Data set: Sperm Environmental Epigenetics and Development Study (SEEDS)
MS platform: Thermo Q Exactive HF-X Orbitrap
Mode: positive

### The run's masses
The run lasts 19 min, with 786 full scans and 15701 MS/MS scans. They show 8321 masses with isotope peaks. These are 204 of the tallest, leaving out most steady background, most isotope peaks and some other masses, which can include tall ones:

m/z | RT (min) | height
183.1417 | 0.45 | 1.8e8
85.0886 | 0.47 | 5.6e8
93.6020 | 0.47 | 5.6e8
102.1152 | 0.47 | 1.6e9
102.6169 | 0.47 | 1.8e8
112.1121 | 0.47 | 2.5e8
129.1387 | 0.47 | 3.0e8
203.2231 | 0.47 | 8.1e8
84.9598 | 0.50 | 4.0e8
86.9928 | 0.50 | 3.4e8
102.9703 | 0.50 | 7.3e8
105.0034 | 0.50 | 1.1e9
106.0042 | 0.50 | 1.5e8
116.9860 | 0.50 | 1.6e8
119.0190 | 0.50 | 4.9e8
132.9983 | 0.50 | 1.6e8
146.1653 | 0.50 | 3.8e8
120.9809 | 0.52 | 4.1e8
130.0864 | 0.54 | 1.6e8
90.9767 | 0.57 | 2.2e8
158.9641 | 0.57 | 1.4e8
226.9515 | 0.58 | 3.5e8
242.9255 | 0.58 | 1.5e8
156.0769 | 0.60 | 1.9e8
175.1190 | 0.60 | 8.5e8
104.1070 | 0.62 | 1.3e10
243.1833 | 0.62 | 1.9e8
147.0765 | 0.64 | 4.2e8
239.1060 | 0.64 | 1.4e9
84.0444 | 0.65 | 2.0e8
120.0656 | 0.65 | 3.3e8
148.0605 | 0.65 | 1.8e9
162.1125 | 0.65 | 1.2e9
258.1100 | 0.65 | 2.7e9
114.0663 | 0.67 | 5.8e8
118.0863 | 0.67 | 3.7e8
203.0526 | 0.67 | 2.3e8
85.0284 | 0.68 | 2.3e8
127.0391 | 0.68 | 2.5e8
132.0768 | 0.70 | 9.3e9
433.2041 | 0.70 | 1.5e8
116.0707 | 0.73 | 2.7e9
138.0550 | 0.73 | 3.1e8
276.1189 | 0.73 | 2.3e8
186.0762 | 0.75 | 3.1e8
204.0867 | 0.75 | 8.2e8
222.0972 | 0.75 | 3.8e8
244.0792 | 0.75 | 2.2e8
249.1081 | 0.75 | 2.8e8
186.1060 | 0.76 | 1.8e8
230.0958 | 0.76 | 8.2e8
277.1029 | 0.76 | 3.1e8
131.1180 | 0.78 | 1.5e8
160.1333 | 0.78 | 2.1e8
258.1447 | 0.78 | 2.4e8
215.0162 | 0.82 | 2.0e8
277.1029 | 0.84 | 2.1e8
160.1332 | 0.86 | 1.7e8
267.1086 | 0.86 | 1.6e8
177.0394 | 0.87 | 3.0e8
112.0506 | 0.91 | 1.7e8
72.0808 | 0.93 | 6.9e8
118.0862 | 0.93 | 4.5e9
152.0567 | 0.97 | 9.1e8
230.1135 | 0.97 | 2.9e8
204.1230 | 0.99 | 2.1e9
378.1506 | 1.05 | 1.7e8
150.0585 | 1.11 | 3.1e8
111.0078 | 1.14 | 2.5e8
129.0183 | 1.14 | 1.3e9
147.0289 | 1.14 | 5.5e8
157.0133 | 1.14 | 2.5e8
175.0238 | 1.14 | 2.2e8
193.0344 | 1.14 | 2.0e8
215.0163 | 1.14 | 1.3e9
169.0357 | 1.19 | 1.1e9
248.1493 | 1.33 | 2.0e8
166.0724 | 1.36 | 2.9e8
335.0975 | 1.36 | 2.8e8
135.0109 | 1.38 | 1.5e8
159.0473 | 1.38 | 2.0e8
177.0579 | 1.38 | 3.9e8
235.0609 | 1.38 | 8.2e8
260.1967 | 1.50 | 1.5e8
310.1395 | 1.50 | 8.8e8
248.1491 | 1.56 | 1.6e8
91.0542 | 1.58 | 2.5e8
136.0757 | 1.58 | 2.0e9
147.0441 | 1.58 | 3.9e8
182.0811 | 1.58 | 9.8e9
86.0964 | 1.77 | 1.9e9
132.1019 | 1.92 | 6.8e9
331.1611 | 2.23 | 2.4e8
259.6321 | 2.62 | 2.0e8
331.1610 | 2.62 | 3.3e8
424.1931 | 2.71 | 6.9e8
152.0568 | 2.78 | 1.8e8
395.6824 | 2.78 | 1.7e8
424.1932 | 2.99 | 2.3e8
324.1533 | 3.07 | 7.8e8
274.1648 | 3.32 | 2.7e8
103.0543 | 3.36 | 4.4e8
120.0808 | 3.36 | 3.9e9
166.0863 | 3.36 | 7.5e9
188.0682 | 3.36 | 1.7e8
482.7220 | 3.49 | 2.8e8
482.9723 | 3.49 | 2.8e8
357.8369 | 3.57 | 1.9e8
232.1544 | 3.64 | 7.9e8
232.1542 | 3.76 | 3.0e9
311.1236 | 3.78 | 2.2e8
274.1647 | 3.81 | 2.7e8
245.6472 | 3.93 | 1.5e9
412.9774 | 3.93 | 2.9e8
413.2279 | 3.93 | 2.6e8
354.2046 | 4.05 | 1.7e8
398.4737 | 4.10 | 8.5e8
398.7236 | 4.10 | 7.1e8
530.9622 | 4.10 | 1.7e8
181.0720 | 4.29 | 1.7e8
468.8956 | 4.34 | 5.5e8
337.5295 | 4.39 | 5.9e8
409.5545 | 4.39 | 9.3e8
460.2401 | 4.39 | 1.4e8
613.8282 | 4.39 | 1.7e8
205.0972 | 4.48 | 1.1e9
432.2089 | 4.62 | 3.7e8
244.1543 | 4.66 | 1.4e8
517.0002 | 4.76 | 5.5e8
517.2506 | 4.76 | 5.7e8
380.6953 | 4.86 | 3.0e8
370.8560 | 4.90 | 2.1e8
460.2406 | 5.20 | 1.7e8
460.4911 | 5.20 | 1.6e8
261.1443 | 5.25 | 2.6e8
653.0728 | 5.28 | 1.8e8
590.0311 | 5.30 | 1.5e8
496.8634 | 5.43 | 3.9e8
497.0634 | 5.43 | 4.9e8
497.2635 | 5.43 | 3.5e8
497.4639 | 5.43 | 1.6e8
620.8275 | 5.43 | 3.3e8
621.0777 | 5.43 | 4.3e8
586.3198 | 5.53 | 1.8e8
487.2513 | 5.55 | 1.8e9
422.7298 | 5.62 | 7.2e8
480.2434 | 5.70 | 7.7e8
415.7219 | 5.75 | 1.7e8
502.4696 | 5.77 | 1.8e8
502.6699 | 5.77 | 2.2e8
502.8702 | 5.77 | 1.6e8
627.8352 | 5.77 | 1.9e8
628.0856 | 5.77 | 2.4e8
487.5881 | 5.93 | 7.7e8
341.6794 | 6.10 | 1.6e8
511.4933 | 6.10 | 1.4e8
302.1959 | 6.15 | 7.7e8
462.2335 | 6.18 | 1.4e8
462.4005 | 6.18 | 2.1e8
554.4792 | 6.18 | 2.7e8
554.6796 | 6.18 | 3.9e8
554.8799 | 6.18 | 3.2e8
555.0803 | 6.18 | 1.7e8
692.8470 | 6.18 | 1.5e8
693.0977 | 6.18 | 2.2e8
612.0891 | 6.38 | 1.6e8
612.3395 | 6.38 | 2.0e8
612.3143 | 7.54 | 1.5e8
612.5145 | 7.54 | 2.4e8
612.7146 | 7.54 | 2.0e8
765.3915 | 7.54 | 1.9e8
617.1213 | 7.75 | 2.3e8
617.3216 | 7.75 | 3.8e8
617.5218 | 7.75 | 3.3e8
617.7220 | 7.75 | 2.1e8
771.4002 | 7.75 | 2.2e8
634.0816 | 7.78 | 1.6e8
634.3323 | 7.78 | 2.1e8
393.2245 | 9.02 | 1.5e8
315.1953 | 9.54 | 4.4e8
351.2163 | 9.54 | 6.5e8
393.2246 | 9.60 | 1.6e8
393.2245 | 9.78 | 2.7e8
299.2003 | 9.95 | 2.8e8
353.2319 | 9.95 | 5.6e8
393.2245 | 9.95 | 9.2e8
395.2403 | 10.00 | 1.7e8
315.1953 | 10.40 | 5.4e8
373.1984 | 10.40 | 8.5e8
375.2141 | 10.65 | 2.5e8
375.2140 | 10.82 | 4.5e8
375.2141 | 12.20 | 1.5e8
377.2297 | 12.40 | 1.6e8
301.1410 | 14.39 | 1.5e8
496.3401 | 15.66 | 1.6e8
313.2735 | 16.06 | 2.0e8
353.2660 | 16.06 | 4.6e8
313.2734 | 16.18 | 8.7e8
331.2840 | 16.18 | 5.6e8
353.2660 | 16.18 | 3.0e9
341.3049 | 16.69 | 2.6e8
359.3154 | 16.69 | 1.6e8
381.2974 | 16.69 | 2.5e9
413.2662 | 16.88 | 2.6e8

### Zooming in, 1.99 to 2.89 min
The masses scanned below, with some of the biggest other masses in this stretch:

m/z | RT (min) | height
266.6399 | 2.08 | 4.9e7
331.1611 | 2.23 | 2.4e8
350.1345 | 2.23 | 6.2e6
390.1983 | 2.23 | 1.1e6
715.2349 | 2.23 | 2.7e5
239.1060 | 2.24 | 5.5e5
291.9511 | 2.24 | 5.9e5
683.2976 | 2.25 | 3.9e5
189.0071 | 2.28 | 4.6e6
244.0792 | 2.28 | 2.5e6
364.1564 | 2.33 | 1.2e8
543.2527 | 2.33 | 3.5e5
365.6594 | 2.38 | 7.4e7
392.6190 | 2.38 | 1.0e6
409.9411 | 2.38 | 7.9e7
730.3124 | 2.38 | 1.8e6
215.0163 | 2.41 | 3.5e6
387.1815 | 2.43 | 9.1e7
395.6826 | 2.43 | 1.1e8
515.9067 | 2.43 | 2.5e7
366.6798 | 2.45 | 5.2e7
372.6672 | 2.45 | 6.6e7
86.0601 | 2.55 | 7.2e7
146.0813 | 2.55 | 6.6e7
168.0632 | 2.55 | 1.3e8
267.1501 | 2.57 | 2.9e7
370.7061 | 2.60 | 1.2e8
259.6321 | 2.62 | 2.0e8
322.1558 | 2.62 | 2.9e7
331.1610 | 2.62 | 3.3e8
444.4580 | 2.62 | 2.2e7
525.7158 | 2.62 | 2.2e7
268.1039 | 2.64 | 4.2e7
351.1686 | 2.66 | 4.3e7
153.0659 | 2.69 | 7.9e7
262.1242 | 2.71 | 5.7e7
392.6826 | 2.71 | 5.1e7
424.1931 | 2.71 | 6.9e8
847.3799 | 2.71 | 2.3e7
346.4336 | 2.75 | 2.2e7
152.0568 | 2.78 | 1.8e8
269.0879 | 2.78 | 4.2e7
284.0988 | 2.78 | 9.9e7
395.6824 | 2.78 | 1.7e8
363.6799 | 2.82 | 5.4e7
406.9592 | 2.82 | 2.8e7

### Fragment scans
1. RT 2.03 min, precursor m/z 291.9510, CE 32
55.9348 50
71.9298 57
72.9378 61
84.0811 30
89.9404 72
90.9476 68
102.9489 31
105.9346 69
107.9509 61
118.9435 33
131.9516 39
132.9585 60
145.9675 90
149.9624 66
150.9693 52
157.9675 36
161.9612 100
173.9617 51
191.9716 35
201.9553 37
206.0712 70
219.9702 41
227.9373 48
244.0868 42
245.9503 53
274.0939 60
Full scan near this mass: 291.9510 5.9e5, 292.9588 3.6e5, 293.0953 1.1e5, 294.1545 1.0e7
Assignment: Reads as inorganic or metal-containing ion.

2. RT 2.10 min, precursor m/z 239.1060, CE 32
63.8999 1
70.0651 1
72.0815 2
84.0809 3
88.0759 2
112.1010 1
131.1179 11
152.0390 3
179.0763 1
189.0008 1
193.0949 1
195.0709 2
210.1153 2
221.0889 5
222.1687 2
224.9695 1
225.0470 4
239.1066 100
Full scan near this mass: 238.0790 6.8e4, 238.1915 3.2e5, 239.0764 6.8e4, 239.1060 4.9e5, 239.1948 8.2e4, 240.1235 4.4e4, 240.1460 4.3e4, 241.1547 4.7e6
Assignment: The ion is C8H19N2O4S+. A better scan would help confirm this.

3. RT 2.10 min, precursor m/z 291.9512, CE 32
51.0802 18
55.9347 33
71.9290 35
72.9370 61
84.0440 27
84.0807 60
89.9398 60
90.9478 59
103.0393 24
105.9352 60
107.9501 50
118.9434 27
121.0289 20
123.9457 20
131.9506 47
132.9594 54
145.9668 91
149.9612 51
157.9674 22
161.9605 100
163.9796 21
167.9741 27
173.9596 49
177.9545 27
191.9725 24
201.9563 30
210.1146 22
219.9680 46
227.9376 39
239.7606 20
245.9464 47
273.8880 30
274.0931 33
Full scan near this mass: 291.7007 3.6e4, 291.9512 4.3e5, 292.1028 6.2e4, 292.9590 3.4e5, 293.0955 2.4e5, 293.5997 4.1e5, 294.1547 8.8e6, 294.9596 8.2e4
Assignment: Reads as inorganic or metal-containing ion.

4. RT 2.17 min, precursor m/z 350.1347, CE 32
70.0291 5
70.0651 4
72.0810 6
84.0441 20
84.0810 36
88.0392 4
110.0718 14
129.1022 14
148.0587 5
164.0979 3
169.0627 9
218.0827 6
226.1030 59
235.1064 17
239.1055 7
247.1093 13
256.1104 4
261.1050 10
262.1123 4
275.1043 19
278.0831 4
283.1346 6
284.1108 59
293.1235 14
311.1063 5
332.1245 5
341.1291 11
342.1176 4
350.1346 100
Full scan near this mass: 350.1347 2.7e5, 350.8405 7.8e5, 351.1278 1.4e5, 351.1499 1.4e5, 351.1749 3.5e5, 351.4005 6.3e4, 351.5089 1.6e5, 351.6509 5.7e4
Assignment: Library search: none. Formula: undetermined. Low-mass fragments fit 129.1022 C6H13N2O+, 88.0392 C3H6NO2+, 84.0810 C5H10N+, 84.0441 C4H6NO+, 72.0810 C4H10N+, 70.0651 C4H8N+, 70.0291 C3H4NO+. The spectrum may be mixed.

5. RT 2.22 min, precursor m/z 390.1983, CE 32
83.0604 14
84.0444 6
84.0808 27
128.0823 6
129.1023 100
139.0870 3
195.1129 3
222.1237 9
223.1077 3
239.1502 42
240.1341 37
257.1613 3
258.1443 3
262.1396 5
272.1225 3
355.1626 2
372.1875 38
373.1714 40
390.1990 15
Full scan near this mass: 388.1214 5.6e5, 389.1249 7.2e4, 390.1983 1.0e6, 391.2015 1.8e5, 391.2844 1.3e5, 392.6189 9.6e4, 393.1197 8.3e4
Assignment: Ion C15H28N5O7+, likely [M+H]+ of C15H27N5O7; structure open. Likely class: Polypeptides.
Candidates for C15H27N5O7 [M+H]+, with the chance of each:
Gln-Lys-Asp, NCCCCC(NC(=O)C(N)CCC(N)=O)C(=O)NC(CC(=O)O)C(=O)O: 0.48
none of these: 0.52
Peak formulas, by exact mass:
83.0604 C4H7N2+
84.0444 C4H6NO+
84.0808 C5H10N+
128.0823 C5H10N3O+
129.1023 C6H13N2O+
222.1237 C11H16N3O2+
239.1502 C11H19N4O2+
240.1341 C11H18N3O3+
262.1396 C10H20N3O5+
372.1875 C15H26N5O6+
373.1714 C15H25N4O7+
390.1990 C15H28N5O7+ precursor

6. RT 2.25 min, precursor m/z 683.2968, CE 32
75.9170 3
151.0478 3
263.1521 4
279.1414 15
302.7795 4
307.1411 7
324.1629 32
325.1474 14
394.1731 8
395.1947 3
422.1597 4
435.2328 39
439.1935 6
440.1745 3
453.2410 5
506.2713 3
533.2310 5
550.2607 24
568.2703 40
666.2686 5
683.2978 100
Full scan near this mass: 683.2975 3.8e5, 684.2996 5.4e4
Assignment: Ion C26H44N8NaO12+, likely [M+Na]+ of C26H44N8O12; structure open. Likely class: Carboxylic acids and derivatives.
Peak formulas, by exact mass:
263.1521 C16H20N2Na+
279.1414 C8H19N6O5+
324.1629 C9H22N7O6+
395.1947 C21H28N2NaO4+
568.2703 C22H39N7NaO9+
666.2686 C26H41N7NaO12+
683.2978 C26H44N8NaO12+ precursor

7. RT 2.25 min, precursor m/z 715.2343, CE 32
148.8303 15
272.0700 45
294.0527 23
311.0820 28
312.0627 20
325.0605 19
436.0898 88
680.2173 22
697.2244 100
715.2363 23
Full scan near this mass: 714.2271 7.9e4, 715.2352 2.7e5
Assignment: Formula C32H37F3N2O13 ([M+H]+), rings plus double bonds: 14. No structure assigned.
Peak formulas, by exact mass:
272.0700 C18H10NO2+
294.0527 C18H7F3N+
680.2173 C32H36F2NO13+
697.2244 C32H36F3N2O12+
715.2363 C32H38F3N2O13+ precursor

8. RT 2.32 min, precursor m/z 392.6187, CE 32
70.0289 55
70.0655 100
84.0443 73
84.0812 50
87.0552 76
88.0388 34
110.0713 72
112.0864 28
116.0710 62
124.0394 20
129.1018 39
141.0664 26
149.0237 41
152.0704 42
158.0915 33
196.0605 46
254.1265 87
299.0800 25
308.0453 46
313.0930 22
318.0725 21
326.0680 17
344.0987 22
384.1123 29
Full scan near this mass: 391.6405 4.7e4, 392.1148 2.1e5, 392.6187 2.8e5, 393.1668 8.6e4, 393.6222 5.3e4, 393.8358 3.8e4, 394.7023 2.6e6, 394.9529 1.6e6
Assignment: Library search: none. Formula: undetermined. Low-mass fragments fit 152.0704 C8H10NO2+, 141.0664 C6H9N2O2+, 124.0394 C6H6NO2+, 116.0710 C5H10NO2+, 110.0713 C5H8N3+, 88.0388 C3H6NO2+, 87.0552 C3H7N2O+, 84.0812 C5H10N+, 84.0443 C4H6NO+, 70.0655 C4H8N+, 70.0289 C3H4NO+. The spectrum may be mixed.

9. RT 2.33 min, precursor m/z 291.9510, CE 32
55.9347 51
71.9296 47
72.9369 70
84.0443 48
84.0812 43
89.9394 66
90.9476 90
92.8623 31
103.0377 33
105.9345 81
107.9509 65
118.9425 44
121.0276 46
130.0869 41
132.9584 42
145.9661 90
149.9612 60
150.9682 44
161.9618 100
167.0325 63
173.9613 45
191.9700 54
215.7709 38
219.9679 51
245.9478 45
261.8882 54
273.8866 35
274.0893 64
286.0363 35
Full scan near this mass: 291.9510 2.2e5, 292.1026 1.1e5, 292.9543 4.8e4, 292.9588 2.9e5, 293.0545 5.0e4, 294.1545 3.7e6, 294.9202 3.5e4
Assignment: Reads as inorganic or metal-containing ion.

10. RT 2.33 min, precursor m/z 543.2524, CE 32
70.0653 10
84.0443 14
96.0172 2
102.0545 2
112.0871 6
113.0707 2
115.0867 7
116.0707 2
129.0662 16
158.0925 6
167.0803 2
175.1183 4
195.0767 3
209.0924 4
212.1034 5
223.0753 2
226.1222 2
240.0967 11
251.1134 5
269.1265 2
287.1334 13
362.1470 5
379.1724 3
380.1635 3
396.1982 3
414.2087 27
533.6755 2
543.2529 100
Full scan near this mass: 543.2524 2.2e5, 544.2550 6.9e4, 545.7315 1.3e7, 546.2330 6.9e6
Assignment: Ion C21H35N8O9+, likely [M+H]+ of C21H34N8O9; structure open. Likely class: Polypeptides.
Candidates for C21H34N8O9 [M+H]+, with the chance of each:
N=C(N)NCCCC(NC(=O)C(CCC(N)=O)NC(=O)C1CCC(=O)N1)C(=O)NC(CCC(=O)O)C(=O)O (in silico): 0.22
none of these: 0.78
Peak formulas, by exact mass:
70.0653 C4H8N+
84.0443 C4H6NO+
102.0545 C4H8NO2+
112.0871 C5H10N3+
113.0707 C5H9N2O+
115.0867 C5H11N2O+
116.0707 C5H10NO2+
129.0662 C5H9N2O2+
158.0925 C6H12N3O2+
175.1183 C6H15N4O2+
195.0767 C9H11N2O3+
209.0924 C10H13N2O3+
212.1034 C9H14N3O3+
223.0753 C15H11O2+
226.1222 C15H16NO+
240.0967 C8H12N6O3+•
269.1265 C12H13N8+
287.1334 C10H23O9+
362.1470 C16H20N5O5+
414.2087 C16H28N7O6+
543.2529 C21H35N8O9+ precursor

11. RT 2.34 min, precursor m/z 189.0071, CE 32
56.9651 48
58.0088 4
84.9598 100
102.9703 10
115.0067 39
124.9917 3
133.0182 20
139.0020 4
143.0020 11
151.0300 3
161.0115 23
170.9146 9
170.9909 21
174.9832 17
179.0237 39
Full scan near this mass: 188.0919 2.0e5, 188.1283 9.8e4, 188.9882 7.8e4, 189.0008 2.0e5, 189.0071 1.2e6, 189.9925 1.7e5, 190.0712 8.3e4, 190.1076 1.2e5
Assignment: Probably not a sample metabolite as such: calcium adduct ion, CaC5H9O5+.

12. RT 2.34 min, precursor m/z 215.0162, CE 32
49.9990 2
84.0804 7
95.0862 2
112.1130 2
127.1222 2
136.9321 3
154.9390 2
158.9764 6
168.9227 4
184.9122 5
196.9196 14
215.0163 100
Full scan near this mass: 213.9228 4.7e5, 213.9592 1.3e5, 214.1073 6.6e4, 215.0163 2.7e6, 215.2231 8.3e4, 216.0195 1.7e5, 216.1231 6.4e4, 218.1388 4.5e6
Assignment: Reads as inorganic or metal-containing ion. A better scan would help confirm this.

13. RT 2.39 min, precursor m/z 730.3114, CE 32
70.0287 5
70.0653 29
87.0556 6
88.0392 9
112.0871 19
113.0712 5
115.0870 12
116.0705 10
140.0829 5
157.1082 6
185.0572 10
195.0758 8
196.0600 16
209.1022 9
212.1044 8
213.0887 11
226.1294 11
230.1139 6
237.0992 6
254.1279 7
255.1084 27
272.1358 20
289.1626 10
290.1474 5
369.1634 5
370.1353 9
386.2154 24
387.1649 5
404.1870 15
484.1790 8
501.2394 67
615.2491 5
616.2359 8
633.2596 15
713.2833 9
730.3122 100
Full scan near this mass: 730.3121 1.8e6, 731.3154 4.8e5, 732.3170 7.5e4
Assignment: Ion C27H44N11O13+, likely [M+H]+ of C27H43N11O13; structure open. Likely class: Peptidomimetics.
Candidates for C27H43N11O13 [M+H]+, with the chance of each:
N=C(N)NCCCC(NC(=O)C(CC(=O)O)NC(=O)C(CC(=O)O)NC(=O)C(N)CC(N)=O)C(=O)NC(CC(N)=O)C(=O)N1CCCC1C(=O)O (in silico): 0.11
none of these: 0.89
Peak formulas, by exact mass:
70.0287 C3H4NO+
70.0653 C4H8N+
87.0556 C3H7N2O+
88.0392 C3H6NO2+
112.0871 C5H10N3+
113.0712 C5H9N2O+
115.0870 C5H11N2O+
116.0705 C5H10NO2+
157.1082 C6H13N4O+
185.0572 C8H5N6+
195.0758 C9H11N2O3+
196.0600 C9H10NO4+
209.1022 C8H17O6+
212.1044 C11H16O4+•
213.0887 C10H9N6+
230.1139 C9H16N3O4+
237.0992 C10H13N4O3+
254.1279 C13H14N6+•
272.1358 C10H18N5O4+
290.1474 C11H16N9O+
369.1634 C13H21N8O5+
386.2154 C15H28N7O5+
633.2596 C22H37N10O12+
713.2833 C27H41N10O13+
730.3122 C27H44N11O13+ precursor

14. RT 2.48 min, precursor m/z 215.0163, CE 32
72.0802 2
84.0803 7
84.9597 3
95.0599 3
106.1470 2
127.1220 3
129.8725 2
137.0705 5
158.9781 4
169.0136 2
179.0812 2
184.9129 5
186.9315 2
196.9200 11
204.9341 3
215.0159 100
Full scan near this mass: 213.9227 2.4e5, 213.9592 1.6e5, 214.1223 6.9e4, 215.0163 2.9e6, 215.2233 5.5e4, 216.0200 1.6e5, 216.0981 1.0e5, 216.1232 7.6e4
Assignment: Reads as metal adduct ion.

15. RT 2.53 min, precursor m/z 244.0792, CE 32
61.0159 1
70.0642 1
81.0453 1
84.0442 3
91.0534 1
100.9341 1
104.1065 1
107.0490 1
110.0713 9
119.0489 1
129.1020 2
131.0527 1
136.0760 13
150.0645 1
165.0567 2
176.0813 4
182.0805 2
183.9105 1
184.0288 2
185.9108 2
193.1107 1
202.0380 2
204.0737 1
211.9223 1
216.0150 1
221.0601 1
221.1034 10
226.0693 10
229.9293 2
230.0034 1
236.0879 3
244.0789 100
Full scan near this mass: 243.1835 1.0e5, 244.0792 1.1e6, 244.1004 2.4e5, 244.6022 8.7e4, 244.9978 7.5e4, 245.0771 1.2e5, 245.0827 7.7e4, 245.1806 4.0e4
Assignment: Best ion formula, uncertain: C8H15NNaO6+. A better scan would help confirm this.

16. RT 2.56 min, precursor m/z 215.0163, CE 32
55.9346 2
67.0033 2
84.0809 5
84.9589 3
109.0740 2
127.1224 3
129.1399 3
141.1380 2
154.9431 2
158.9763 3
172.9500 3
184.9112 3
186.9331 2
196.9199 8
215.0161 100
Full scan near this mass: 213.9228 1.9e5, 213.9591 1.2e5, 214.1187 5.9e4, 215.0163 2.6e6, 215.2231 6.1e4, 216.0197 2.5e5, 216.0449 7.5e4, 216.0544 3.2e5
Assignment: Reads as inorganic or metal-containing ion. A better scan would help confirm this.

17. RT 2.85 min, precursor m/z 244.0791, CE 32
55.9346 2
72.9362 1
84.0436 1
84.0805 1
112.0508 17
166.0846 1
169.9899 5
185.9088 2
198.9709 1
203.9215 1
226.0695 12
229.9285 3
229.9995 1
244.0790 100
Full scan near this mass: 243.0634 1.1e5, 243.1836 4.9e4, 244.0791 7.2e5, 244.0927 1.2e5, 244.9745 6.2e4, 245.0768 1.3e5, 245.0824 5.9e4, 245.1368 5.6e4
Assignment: The ion is C8H15NNaO6+. A better scan would help confirm this.

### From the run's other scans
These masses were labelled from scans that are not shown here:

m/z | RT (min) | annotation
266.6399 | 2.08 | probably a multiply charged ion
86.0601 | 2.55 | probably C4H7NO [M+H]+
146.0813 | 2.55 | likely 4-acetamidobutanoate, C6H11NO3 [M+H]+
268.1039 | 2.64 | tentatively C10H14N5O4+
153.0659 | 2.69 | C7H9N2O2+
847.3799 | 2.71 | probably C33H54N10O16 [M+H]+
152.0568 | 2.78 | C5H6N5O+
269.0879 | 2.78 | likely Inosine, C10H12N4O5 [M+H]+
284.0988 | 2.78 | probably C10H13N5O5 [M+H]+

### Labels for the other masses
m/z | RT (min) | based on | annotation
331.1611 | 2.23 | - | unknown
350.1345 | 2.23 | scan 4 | unknown
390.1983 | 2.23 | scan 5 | probably C15H27N5O7 [M+H]+
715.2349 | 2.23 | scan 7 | probably C32H37F3N2O13 [M+H]+
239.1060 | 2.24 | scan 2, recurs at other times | probably C8H19N2O4S+ (perhaps background, or a peak's tail)
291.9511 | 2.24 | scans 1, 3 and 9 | probably an inorganic or metal-containing ion
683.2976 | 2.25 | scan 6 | probably C26H44N8O12 [M+Na]+
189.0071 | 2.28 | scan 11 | probably a calcium adduct ion
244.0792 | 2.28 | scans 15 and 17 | tentatively C8H15NNaO6+
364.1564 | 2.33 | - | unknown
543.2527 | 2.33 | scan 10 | probably C21H34N8O9 [M+H]+
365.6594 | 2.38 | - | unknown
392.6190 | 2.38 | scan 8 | unknown
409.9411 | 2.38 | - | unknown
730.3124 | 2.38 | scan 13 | probably C27H43N11O13 [M+H]+
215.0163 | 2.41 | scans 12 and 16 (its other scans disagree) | probably an inorganic or metal-containing ion
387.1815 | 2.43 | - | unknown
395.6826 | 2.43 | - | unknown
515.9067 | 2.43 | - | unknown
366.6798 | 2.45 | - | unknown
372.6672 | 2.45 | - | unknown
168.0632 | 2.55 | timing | probably [M+Na]+ of the molecule that gives 146.0813 (likely 4-acetamidobutanoate)
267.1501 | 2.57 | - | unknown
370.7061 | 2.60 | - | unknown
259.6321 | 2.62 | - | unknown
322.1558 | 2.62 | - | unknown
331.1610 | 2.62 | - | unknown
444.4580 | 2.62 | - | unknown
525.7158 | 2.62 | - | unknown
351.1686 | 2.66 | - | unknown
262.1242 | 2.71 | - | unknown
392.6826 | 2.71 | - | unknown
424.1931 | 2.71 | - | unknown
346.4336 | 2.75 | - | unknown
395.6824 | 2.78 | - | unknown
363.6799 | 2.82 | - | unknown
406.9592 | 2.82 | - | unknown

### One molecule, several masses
- At 2.55 min, 2 masses probably come from one molecule, likely 4-acetamidobutanoate (C6H11NO3): 146.0813 [M+H]+ and 168.0632 [M+Na]+.